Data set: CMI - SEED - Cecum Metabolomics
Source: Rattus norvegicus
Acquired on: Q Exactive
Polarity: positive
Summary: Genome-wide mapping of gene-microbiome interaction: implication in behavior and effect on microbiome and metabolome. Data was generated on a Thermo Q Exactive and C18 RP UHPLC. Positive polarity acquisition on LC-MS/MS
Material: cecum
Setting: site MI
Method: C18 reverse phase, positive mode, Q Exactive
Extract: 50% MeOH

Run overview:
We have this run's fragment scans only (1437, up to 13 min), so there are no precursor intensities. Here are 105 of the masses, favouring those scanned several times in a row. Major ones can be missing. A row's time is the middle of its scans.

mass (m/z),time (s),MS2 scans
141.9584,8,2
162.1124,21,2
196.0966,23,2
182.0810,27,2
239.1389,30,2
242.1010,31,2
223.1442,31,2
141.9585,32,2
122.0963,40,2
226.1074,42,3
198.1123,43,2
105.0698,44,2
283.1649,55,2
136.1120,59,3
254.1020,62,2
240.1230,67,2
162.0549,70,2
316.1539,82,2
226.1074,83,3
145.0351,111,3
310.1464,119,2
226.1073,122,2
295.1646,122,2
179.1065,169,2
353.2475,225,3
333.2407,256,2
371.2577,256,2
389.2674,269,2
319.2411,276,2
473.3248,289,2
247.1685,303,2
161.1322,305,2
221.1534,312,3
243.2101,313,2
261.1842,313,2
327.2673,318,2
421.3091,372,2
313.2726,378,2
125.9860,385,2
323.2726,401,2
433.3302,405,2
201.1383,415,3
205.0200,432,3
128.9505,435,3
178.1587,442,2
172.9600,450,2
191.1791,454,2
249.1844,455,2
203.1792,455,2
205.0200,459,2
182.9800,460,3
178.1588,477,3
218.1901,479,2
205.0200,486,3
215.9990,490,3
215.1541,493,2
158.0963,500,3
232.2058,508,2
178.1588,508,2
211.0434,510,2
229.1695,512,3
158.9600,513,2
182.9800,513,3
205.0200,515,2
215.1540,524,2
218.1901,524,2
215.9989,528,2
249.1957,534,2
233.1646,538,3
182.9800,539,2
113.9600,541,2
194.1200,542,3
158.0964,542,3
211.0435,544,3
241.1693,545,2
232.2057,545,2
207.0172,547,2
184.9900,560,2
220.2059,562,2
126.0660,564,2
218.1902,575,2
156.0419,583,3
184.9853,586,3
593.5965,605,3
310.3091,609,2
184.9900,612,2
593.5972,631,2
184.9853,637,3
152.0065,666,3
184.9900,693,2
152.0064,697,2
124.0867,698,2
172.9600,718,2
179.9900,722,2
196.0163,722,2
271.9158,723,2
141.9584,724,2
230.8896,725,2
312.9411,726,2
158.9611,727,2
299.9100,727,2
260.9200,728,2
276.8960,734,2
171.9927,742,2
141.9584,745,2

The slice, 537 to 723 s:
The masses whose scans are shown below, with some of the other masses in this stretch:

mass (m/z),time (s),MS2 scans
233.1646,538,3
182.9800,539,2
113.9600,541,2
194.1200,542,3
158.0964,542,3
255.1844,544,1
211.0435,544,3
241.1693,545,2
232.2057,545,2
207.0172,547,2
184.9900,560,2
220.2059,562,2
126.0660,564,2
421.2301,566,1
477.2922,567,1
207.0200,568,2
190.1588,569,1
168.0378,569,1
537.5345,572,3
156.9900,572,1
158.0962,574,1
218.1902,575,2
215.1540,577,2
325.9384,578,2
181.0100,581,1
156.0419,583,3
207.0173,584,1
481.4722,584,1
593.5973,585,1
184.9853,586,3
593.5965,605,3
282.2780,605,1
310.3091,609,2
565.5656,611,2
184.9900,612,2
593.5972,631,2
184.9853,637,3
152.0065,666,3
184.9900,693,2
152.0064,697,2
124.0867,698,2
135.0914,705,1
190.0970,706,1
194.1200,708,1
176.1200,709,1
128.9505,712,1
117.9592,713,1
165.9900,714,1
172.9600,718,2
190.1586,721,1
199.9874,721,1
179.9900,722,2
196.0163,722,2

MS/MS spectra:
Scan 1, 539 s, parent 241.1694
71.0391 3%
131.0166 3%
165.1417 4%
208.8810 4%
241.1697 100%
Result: Tentative composition C16H21N2+. A better scan would help confirm this.

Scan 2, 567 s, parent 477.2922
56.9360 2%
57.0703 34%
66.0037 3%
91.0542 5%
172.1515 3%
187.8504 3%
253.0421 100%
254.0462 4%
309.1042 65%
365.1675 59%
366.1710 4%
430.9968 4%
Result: Assigned ions: 365.1675 C20H27FO3P+, 309.1042 C16H19FO3P+. Tentative composition C28H43FO3P+.
Possible structures for C28H42FO3P [M+H]+ (probability): CC(C)(C)c1ccc(OP(=O)(F)Oc2ccc(C(C)(C)C)cc2C(C)(C)C)c(C(C)(C)C)c1 (0.49) | other (0.51)

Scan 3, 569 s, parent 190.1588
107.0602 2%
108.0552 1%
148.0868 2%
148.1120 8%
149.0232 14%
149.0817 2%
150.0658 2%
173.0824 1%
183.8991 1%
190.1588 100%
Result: Precursor loses C3H6 to 148.1120. The ion is C13H20N+. A better scan would help confirm this.

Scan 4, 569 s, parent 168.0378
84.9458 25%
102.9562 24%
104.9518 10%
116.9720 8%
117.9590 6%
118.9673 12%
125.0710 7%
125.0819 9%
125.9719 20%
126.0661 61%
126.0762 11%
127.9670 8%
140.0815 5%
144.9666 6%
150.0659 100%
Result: Unknown.

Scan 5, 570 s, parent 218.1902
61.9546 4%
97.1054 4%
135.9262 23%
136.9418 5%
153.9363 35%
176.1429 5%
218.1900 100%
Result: Precursor loses C3H6 to 176.1429. Tentative composition C15H24N+. A better scan would help confirm this.

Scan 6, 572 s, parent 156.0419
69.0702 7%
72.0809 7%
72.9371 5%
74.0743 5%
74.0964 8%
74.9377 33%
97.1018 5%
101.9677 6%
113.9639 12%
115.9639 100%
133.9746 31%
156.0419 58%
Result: Likely inorganic or metal-containing ion. A better scan would help confirm this.

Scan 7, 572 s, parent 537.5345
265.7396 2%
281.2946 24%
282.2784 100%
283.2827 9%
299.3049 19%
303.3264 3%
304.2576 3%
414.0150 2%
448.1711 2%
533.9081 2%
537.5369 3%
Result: Peaks explained: 282.2784 C18H36NO+, 281.2946 C18H37N2+. Tentatively N-[2-(hexadecanoylamino)ethyl]hexadecanamide, CCCCCCCCCCCCCCCC(=O)NCCNC(=O)CCCCCCCCCCCCCCC or a related isomer (C34H68N2O2, [M+H]+).

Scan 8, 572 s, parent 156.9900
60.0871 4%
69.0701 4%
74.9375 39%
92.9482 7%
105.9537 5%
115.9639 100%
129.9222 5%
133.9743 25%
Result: Likely inorganic or metal-containing ion.

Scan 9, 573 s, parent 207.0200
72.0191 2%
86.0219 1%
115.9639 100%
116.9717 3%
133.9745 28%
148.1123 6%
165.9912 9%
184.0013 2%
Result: Likely inorganic or metal-containing ion. A better scan would help confirm this.

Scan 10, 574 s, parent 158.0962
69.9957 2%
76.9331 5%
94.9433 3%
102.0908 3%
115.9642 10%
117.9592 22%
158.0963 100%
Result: Likely inorganic or metal-containing ion. A better scan would help confirm this.

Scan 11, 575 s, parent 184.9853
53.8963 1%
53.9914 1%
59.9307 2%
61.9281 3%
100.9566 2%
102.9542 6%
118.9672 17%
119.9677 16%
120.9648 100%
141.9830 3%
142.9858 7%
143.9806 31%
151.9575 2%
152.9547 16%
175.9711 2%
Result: Likely inorganic or metal-containing ion.

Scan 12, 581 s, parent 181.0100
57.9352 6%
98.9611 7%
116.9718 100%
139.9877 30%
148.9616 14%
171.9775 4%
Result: Likely inorganic or metal-containing ion.

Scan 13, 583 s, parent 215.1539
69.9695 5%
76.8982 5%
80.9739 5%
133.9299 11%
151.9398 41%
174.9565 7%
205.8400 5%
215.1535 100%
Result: Likely inorganic or metal-containing ion. A better scan would help confirm this.

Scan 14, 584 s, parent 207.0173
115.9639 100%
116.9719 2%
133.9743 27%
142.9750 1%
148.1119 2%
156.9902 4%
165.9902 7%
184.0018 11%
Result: Likely inorganic or metal-containing ion.

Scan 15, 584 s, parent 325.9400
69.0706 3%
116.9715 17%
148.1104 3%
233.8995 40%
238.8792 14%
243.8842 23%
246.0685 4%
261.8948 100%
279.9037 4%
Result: Likely inorganic or metal-containing ion.

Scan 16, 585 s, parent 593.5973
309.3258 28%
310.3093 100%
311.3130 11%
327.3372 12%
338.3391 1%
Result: Peaks explained: 327.3372 C20H43N2O+, 310.3093 C20H40NO+, 309.3258 C20H41N2+. [M+H]+ of C38H76N2O2; probably CCCCCCCCCCCCCCCCCC(=O)NCCNC(=O)CCCCCCCCCCCCCCCCC or a near isomer. Class: Fatty Acyls.

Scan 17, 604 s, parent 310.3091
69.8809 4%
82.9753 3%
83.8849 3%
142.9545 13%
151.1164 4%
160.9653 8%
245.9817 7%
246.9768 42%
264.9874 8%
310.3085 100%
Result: The ion is C20H40NO+. Possibly formed in the source.

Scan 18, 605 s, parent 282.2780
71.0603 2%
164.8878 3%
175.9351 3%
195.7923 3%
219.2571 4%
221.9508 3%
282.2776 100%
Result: Tentative composition C18H36NO+. Possibly formed in the source.

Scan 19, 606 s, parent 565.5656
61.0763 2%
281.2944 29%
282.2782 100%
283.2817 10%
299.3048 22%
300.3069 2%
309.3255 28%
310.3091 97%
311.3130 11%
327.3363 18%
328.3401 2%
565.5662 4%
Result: [M+H]+ of C36H72N2O2; probably N-[2-(hexadecanoylamino)ethyl]octadecanamide, CCCCCCCCCCCCCCCCCC(=O)NCCNC(=O)CCCCCCCCCCCCCCC or a near isomer. Class: Fatty Acyls.

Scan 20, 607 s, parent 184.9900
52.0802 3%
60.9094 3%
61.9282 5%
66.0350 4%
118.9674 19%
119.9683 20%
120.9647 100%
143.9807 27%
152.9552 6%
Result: Likely inorganic or metal-containing ion.

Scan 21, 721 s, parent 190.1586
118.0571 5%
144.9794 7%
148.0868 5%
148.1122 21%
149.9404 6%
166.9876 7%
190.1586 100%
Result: Precursor loses C3H6 to 148.1122. The ion is C13H20N+. A better scan would help confirm this.

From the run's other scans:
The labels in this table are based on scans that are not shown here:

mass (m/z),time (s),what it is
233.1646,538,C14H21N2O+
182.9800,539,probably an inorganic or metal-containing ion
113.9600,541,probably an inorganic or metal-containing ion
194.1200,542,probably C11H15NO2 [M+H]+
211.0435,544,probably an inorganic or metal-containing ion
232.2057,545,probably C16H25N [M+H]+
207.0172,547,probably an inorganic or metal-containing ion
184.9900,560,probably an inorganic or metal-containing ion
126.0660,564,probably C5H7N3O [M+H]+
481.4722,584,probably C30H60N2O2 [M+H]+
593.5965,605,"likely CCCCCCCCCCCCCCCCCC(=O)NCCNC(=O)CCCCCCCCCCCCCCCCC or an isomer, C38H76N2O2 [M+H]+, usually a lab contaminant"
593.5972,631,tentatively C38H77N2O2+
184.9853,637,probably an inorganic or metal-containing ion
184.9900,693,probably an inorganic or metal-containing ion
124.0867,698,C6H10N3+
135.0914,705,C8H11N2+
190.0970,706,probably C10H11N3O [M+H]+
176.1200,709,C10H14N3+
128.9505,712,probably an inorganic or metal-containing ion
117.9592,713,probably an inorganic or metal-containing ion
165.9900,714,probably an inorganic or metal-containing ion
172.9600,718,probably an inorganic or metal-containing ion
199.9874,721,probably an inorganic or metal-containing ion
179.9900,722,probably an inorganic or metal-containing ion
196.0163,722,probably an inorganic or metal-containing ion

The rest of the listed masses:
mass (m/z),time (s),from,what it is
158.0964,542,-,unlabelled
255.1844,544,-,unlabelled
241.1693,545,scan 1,tentatively C16H21N2+
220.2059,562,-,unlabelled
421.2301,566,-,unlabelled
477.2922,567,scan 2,tentatively C28H43FO3P+
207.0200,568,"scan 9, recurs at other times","probably an inorganic or metal-containing ion (perhaps background, or a peak's tail)"
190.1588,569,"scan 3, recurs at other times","probably C13H20N+ (perhaps background, or a peak's tail)"
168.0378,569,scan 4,unlabelled
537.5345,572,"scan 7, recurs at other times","tentatively N-[2-(hexadecanoylamino)ethyl]hexadecanamide or an isomer, C34H68N2O2 [M+H]+, usually a lab contaminant (perhaps background, or a peak's tail)"
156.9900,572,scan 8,probably an inorganic or metal-containing ion
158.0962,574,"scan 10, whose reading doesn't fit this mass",unlabelled
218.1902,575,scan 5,tentatively C15H24N+
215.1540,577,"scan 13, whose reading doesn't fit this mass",unlabelled
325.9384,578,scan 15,probably an inorganic or metal-containing ion
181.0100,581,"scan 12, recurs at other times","probably an inorganic or metal-containing ion (perhaps background, or a peak's tail)"
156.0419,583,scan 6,probably an inorganic or metal-containing ion
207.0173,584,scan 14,probably an inorganic or metal-containing ion
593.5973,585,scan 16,"likely CCCCCCCCCCCCCCCCCC(=O)NCCNC(=O)CCCCCCCCCCCCCCCCC or an isomer, C38H76N2O2 [M+H]+, usually a lab contaminant"
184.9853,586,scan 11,probably an inorganic or metal-containing ion
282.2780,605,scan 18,tentatively C18H36NO+
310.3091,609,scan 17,probably C20H40NO+
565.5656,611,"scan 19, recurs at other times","likely N-[2-(hexadecanoylamino)ethyl]octadecanamide or an isomer, C36H72N2O2 [M+H]+, usually a lab contaminant (perhaps background, or a peak's tail)"
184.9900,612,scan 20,probably an inorganic or metal-containing ion
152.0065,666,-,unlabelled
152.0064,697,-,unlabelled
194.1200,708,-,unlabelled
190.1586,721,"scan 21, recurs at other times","probably C13H20N+ (perhaps background, or a peak's tail)"